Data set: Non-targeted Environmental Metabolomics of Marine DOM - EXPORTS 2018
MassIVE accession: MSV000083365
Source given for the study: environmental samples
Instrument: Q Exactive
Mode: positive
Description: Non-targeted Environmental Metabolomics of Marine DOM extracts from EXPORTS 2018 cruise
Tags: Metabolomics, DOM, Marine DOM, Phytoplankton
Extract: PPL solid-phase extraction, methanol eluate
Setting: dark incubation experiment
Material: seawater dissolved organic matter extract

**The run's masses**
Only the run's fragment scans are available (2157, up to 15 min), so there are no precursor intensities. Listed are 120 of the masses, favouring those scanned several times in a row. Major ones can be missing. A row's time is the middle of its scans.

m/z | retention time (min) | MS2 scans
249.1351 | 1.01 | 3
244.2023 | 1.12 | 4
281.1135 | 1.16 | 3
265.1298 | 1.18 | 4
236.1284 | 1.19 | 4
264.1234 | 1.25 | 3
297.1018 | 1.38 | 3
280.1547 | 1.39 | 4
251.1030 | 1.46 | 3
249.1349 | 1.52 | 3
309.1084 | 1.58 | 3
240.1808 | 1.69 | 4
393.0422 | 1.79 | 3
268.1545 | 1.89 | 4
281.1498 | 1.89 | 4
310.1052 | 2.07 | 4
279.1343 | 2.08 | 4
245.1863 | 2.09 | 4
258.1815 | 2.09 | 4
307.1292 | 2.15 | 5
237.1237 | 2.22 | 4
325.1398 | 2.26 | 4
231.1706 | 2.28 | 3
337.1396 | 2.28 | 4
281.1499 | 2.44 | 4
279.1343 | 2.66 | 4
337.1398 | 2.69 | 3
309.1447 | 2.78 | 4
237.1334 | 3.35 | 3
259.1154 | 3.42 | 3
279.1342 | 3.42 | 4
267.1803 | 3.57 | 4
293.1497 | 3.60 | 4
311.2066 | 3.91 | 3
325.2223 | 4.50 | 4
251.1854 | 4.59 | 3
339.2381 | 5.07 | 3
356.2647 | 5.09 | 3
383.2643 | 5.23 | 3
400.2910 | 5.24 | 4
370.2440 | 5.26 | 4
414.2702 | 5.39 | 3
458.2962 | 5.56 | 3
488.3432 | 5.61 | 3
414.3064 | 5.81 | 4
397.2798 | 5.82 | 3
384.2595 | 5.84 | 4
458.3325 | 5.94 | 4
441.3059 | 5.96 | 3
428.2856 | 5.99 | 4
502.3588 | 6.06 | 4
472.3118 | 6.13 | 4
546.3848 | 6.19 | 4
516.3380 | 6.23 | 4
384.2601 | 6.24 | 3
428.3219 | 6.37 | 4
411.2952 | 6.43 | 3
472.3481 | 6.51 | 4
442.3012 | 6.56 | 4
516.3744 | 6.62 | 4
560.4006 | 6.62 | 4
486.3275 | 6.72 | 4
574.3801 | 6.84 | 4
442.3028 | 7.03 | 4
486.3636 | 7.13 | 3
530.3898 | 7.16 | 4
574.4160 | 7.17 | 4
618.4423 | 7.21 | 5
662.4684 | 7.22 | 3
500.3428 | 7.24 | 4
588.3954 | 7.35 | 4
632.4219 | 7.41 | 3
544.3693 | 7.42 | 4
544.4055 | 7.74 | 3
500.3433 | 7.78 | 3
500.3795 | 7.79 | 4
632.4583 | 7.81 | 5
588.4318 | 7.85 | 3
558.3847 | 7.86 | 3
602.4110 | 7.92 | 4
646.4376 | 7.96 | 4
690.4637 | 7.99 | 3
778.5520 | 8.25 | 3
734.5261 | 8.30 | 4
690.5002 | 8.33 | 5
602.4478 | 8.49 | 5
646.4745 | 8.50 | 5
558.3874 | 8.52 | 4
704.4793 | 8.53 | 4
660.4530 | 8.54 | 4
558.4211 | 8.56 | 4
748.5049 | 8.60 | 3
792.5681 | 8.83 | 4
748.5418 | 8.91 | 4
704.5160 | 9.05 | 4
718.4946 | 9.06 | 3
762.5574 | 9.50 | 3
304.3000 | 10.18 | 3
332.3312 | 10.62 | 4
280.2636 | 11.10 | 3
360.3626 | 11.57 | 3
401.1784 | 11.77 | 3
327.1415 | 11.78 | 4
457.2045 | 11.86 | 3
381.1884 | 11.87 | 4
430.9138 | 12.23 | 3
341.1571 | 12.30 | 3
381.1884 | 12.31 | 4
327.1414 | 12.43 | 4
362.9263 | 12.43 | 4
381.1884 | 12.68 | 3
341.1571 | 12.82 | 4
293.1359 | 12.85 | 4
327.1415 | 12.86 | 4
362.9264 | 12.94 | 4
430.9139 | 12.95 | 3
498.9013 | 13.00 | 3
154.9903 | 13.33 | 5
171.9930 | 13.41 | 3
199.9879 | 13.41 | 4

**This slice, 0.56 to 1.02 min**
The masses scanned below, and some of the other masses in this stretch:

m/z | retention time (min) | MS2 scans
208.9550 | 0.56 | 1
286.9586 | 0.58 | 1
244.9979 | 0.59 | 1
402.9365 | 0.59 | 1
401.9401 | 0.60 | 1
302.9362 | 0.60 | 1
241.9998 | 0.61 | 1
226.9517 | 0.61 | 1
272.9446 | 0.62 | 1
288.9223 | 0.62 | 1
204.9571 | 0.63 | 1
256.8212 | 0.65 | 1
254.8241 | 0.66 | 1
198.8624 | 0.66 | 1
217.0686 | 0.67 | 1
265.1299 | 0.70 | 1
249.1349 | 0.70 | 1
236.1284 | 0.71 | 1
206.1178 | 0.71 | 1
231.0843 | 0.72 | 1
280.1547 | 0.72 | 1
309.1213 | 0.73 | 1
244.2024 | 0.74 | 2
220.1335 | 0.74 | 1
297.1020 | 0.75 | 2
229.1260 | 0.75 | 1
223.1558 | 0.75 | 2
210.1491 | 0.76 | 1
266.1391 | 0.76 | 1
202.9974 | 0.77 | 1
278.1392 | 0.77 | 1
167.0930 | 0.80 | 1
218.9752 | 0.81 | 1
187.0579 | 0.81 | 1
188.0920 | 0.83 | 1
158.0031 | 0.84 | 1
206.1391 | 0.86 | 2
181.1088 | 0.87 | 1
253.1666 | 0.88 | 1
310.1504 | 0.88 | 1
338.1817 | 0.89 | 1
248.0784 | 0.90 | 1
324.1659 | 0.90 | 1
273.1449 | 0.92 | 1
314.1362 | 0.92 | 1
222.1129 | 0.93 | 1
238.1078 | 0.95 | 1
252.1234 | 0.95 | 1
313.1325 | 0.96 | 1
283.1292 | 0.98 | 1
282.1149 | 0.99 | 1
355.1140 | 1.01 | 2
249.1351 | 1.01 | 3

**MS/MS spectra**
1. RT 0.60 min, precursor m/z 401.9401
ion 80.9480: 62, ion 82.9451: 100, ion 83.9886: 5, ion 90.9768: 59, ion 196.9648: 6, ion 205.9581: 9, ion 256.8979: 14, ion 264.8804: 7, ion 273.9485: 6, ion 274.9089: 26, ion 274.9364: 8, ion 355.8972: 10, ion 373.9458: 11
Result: Reads as inorganic or metal-containing ion. (p = 0.65)

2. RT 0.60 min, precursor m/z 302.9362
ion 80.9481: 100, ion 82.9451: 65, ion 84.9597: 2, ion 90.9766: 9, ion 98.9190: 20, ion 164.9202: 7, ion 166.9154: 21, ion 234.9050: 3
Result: Reads as inorganic or metal-containing ion. (p = 0.65)

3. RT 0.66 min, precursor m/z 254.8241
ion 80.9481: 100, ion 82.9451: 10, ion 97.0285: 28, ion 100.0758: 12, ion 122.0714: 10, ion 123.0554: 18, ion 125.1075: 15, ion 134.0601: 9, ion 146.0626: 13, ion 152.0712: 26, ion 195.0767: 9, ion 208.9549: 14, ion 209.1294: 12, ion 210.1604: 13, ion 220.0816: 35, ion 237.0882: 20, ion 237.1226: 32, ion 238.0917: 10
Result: Reads as inorganic or metal-containing ion. This scan alone may not settle the call. (p = 0.78)

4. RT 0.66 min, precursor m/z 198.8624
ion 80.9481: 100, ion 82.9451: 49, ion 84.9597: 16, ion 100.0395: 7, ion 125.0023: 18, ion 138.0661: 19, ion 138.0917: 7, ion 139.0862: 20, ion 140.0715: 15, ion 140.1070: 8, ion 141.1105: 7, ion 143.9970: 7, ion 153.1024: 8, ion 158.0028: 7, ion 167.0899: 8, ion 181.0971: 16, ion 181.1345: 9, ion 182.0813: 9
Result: Reads as inorganic or metal-containing ion. This scan alone may not settle the call. (p = 0.78)

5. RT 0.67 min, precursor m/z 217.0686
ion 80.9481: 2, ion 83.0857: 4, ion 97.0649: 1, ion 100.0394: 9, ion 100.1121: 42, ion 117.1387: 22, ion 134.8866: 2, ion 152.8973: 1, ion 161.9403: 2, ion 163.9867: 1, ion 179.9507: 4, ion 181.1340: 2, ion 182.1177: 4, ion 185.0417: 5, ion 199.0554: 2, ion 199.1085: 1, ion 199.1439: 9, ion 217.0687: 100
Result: Reads as inorganic or metal-containing ion. This scan alone may not settle the call. (p = 0.78)

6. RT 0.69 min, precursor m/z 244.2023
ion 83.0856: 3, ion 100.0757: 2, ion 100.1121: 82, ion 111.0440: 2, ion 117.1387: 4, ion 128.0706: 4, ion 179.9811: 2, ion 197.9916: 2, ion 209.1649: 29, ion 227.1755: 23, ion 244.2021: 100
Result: Tentatively N'-(6-aminohexyl)hexanediamide, NCCCCCCNC(=O)CCCCC(N)=O (C12H25N3O2, [M+H]+). (p = 0.52).
Ranked candidates for C12H25N3O2 [M+H]+:
- N'-(6-aminohexyl)hexanediamide, NCCCCCCNC(=O)CCCCC(N)=O 0.52
- not listed 0.48
Annotated peaks:
- 100.1121 C6H14N+
- 117.1387 C6H17N2+
- 128.0706 C6H10NO2+
- 209.1649 C12H21N2O+ loss of H2O + NH3
- 227.1755 C12H23N2O2+ loss of NH3
- 244.2021 precursor

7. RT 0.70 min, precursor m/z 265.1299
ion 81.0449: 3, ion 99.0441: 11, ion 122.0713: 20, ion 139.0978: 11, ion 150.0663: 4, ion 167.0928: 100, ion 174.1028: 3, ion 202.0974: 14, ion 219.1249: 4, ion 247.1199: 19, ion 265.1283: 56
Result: Ion C12H17N4O3+, likely [M+H]+ of C12H16N4O3; structure open. (p = 0.76).
Annotated peaks:
- 99.0441 C5H7O2+
- 122.0713 C6H8N3+
- 139.0978 C6H11N4+
- 167.0928 C7H11N4O+ loss of C5H6O2
- 202.0974 C11H12N3O+ loss of CH5NO2
- 247.1199 C12H15N4O2+ loss of H2O
- 265.1283 precursor

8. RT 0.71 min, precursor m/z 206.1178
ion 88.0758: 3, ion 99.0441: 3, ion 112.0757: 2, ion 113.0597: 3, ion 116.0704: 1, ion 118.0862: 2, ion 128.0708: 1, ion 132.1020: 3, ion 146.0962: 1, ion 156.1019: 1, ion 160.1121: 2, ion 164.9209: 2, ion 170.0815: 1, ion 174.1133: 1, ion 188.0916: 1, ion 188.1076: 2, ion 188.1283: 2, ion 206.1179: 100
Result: Best ion formula, uncertain: C12H16NO2+. This scan alone may not settle the call. (p = 0.90).
Annotated peaks:
- 88.0758 C4H10NO+
- 99.0441 C5H7O2+
- 112.0757 C6H10NO+ loss of C6H6O
- 113.0597 C6H9O2+ loss of C6H7N
- 116.0704 C5H10NO2+ loss of C7H6
- 118.0862 C5H12NO2+ loss of C7H4
- 128.0708 C6H10NO2+ loss of C6H6
- 146.0962 C10H12N+ loss of C2H4O2
- 156.1019 C8H14NO2+ loss of C4H2
- 160.1121 C11H14N+ loss of CH2O2
- 188.1076 C12H14NO+ loss of H2O
- 206.1179 precursor

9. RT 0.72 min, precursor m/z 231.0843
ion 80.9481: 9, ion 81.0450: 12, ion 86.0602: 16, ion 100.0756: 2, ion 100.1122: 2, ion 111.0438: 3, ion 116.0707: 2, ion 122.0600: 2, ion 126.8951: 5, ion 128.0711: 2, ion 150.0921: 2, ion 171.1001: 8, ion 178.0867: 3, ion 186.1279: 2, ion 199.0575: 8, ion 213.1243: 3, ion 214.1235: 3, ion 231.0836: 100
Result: Best ion formula, uncertain: C8H16NaO6+. The call may need more than this one scan.

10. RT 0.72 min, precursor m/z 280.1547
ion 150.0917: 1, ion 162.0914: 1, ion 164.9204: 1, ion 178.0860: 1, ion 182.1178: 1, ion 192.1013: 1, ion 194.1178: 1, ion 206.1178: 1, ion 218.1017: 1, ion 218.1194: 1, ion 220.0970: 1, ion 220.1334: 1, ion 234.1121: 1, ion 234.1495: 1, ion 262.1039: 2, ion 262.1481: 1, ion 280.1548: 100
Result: Composition C15H22NO4+; not identified further. (p = 0.91).
Annotated peaks:
- 150.0917 C9H12NO+
- 162.0914 C10H12NO+
- 178.0860 C10H12NO2+
- 182.1178 C10H16NO2+ loss of C5H6O2
- 192.1013 C11H14NO2+ loss of C4H8O2
- 194.1178 C11H16NO2+ loss of C4H6O2
- 206.1178 C12H16NO2+ loss of C3H6O2
- 220.0970 C12H14NO3+ loss of C3H8O
- 220.1334 C13H18NO2+ loss of C2H4O2
- 234.1121 C13H16NO3+ loss of C2H6O
- 234.1495 C14H20NO2+ loss of CH2O2
- 280.1548 precursor

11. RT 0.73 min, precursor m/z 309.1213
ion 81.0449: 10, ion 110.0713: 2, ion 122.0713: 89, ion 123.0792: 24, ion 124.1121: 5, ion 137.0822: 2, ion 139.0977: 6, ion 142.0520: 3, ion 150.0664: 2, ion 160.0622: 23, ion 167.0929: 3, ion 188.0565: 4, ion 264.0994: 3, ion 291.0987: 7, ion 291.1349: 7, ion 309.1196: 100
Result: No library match. No confident formula. Low-mass fragments fit 160.0622 C7H6N5+, 139.0977 C6H11N4+, 124.1121 C8H14N+, 122.0713 C6H8N3+, 81.0449 C4H5N2+.

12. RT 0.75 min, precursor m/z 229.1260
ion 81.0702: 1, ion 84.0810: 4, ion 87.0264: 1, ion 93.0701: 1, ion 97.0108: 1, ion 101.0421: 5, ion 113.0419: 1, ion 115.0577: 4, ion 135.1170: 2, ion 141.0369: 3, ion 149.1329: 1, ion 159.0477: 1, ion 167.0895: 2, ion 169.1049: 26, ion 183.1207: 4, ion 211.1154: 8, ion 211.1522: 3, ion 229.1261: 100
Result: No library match. No confident formula. Neutral losses: H2O to 211.1154, CH2O2 to 183.1207, C2H4O2 to 169.1049. Low-mass fragments fit 135.1170 C10H15+.

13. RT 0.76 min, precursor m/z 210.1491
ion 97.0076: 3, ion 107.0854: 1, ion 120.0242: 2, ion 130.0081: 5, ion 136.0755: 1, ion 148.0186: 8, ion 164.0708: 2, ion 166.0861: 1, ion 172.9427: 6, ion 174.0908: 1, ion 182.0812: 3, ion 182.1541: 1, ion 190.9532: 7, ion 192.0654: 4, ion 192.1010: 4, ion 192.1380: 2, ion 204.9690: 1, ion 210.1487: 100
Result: Best ion formula, uncertain: C12H20NO2+.

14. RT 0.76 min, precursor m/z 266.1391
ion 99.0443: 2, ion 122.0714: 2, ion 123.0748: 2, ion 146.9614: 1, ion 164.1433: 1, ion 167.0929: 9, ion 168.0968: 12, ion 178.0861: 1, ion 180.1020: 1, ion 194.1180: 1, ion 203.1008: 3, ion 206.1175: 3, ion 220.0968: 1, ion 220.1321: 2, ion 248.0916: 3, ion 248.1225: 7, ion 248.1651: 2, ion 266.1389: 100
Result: Best ion formula, uncertain: C14H20NO4+. Another ion of the same compound would help confirm this.

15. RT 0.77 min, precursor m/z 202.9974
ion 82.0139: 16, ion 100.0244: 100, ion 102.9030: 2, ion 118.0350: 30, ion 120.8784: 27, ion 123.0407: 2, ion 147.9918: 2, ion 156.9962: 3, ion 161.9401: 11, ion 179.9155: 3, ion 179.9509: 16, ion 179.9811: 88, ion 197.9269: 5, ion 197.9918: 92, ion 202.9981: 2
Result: Reads as magnesium adduct ion (MgC4H7N2O4S+). (p = 0.50)

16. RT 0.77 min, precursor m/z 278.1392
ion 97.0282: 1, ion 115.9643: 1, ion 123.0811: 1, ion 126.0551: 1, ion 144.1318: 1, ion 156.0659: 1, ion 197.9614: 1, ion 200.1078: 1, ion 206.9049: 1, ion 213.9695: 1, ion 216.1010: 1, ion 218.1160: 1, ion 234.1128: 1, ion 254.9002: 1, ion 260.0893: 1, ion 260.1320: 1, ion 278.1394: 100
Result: Composition C15H20NO4+; not identified further. This scan alone may not settle the call.

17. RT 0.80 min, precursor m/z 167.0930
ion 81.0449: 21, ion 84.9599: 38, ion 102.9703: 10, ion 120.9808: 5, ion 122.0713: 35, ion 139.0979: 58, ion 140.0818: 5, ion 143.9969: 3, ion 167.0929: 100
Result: Tentatively 4-amino-5-formamidomethyl-2-methylpyrimidine, Cc1ncc(CNC=O)c(N)n1 (C7H10N4O, [M+H]+). (p = 0.64).
Ranked candidates for C7H10N4O [M+H]+:
- 4-amino-5-formamidomethyl-2-methylpyrimidine, Cc1ncc(CNC=O)c(N)n1 0.64
- not listed 0.36
Annotated peaks:
- 81.0449 C4H5N2+ loss of C3H6N2O
- 122.0713 C6H8N3+ loss of CH3NO
- 139.0979 C6H11N4+ loss of CO
- 140.0818 C6H10N3O+ loss of HCN
- 167.0929 precursor

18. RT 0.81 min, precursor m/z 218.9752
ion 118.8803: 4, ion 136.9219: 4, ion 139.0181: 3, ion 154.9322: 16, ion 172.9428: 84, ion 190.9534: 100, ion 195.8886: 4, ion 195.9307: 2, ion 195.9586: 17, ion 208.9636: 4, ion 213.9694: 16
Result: Reads as inorganic or metal-containing ion. (p = 0.80)

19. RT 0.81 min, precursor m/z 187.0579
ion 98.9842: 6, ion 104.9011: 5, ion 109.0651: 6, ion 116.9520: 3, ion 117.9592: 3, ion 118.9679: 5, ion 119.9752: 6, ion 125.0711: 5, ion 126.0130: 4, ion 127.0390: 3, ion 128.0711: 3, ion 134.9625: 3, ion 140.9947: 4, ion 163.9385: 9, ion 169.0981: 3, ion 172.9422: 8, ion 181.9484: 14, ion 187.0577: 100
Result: Best ion formula, uncertain: C6H12NaO5+. This scan alone may not settle the call.

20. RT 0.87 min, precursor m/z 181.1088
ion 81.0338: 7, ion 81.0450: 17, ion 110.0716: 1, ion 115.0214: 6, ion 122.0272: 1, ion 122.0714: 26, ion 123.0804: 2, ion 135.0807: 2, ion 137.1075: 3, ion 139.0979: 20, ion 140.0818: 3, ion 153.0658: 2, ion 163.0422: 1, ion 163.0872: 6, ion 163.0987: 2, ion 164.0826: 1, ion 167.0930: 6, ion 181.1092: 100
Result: Tentatively N-[(4-amino-2-methylpyrimidin-5-yl)methyl]acetamide, CC(=O)NCc1cnc(C)nc1N (C8H12N4O, [M+H]+). (p = 0.62).
Ranked candidates for C8H12N4O [M+H]+:
- N-[(4-amino-2-methylpyrimidin-5-yl)methyl]acetamide, CC(=O)NCc1cnc(C)nc1N 0.62
- not listed 0.38
Annotated peaks:
- 81.0338 C5H5O+
- 81.0450 C4H5N2+
- 110.0716 C5H8N3+ loss of C3H5NO
- 122.0714 C6H8N3+ loss of C2H5NO
- 139.0979 C6H11N4+ loss of C2H2O
- 140.0818 C6H10N3O+ loss of C2H3N
- 163.0987 C8H11N4+ loss of H2O
- 164.0826 C8H10N3O+ loss of NH3
- 167.0930 C7H11N4O+ loss of CH2
- 181.1092 precursor

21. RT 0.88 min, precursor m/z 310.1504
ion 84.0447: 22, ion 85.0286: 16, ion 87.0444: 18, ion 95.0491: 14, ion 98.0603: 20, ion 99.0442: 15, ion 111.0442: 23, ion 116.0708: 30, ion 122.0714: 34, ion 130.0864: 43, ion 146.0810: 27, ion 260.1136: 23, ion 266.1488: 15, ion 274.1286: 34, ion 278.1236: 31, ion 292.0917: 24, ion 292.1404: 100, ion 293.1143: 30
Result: Ion C12H24NO8+, likely [M+H]+ of C12H23NO8; structure open. (p = 0.92).
Annotated peaks:
- 84.0447 C4H6NO+
- 85.0286 C4H5O2+
- 87.0444 C4H7O2+
- 95.0491 C6H7O+
- 98.0603 C5H8NO+
- 99.0442 C5H7O2+
- 111.0442 C6H7O2+
- 116.0708 C5H10NO2+
- 130.0864 C6H12NO2+
- 146.0810 C6H12NO3+
- 260.1136 C11H18NO6+
- 274.1286 C12H20NO6+ loss of 2 H2O
- 278.1236 C11H20NO7+ loss of CH4O

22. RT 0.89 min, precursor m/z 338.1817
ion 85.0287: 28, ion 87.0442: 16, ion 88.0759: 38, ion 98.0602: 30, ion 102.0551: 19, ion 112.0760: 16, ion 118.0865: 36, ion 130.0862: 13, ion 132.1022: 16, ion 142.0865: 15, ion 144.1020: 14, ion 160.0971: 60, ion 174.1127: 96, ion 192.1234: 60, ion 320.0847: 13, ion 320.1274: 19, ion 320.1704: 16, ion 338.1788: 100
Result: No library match. Formula candidates: C14H28NO8+ 0.80. If C14H28NO8+: peaks explained: 320.1704 C14H26NO7+, 192.1234 C8H18NO4+, 174.1127 C8H16NO3+, 160.0971 C7H14NO3+, 144.1020 C7H14NO2+, 142.0865 C7H12NO2+, 132.1022 C6H14NO2+, 130.0862 C6H12NO2+, 118.0865 C5H12NO2+, 112.0760 C6H10NO+, 102.0551 C4H8NO2+, 98.0602 C5H8NO+, 88.0759 C4H10NO+, 87.0442 C4H7O2+, 85.0287 C4H5O2+. Neutral losses: H2O to 320.1704, C6H10O4 to 192.1234.

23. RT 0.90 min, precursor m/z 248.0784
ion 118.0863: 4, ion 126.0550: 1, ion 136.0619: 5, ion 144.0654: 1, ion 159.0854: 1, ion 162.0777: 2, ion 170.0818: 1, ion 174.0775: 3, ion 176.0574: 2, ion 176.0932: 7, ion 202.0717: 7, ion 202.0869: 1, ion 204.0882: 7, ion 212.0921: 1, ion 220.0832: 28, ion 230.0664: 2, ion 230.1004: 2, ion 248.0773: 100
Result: Tentatively 2-(7H-purin-6-ylamino)pentanedioic acid, O=C(O)CCC(Nc1ncnc2nc[nH]c12)C(=O)O (C10H11N5O4, [M+H-H2O]+). (p = 0.53).
Ranked candidates for C10H11N5O4 [M+H-H2O]+:
- 2-(7H-purin-6-ylamino)pentanedioic acid, O=C(O)CCC(Nc1ncnc2nc[nH]c12)C(=O)O 0.53
- not listed 0.47
Annotated peaks:
- 126.0550 C6H8NO2+
- 136.0619 C5H6N5+
- 162.0777 C7H8N5+ loss of C3H2O3
- 174.0775 C8H8N5+ loss of C2H2O3
- 176.0574 C7H6N5O+ loss of C3H4O2
- 176.0932 C8H10N5+ loss of C2O3
- 202.0717 C9H8N5O+ loss of CH2O2
- 204.0882 C9H10N5O+ loss of CO2
- 220.0832 C9H10N5O2+ loss of CO
- 248.0773 precursor

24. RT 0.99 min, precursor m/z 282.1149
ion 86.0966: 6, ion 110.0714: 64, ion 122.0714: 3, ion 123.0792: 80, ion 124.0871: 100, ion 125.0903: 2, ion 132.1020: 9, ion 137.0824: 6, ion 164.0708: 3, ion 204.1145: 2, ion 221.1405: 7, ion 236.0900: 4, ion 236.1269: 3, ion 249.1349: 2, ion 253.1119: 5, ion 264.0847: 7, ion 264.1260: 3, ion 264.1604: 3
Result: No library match. No confident formula. Low-mass fragments fit 137.0824 C6H9N4+, 132.1020 C6H14NO2+, 86.0966 C5H12N+.

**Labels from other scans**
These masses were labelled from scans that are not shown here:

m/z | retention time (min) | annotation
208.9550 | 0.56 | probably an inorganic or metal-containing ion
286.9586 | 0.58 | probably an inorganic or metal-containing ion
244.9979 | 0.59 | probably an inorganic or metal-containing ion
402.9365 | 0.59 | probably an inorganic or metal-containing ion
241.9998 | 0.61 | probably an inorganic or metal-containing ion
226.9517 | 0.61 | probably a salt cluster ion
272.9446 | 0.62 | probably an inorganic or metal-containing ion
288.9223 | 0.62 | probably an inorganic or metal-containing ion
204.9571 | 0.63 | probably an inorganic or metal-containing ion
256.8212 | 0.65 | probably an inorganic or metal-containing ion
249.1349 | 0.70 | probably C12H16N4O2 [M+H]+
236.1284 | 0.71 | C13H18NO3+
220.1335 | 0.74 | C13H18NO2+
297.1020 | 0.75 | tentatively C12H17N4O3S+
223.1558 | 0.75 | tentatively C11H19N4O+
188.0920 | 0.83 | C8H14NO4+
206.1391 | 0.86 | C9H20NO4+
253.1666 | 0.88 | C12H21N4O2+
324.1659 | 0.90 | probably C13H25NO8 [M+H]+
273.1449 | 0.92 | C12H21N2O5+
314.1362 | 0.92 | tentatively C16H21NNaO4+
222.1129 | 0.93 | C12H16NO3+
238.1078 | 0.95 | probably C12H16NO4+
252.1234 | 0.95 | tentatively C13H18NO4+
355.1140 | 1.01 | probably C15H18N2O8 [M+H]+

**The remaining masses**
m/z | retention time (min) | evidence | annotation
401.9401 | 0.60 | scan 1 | probably an inorganic or metal-containing ion
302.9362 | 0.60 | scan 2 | probably an inorganic or metal-containing ion
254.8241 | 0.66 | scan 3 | probably an inorganic or metal-containing ion
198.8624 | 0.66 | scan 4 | probably an inorganic or metal-containing ion
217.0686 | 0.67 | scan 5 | probably an inorganic or metal-containing ion
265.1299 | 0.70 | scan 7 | probably C12H16N4O3 [M+H]+
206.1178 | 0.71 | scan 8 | tentatively C12H16NO2+
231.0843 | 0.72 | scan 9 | tentatively C8H16NaO6+
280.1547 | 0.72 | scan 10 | C15H22NO4+
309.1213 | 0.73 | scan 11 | unknown
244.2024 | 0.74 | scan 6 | tentatively N'-(6-aminohexyl)hexanediamide, C12H25N3O2 [M+H]+, usually a lab contaminant
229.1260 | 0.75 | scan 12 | unknown
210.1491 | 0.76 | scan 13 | tentatively C12H20NO2+
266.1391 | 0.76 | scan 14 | tentatively C14H20NO4+
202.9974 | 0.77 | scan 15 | probably a magnesium adduct ion
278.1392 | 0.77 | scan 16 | probably C15H20NO4+
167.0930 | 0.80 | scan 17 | tentatively 4-amino-5-formamidomethyl-2-methylpyrimidine, C7H10N4O [M+H]+
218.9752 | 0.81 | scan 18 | probably an inorganic or metal-containing ion
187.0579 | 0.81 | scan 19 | tentatively C6H12NaO5+
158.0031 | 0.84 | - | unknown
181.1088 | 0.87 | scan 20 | tentatively N-[(4-amino-2-methylpyrimidin-5-yl)methyl]acetamide, C8H12N4O [M+H]+
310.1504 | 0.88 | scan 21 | probably C12H23NO8 [M+H]+
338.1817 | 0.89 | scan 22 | unknown
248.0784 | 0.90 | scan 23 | tentatively 2-(7H-purin-6-ylamino)pentanedioic acid, C10H11N5O4 [M+H-H2O]+
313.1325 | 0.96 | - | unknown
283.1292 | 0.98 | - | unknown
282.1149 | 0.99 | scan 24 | unknown
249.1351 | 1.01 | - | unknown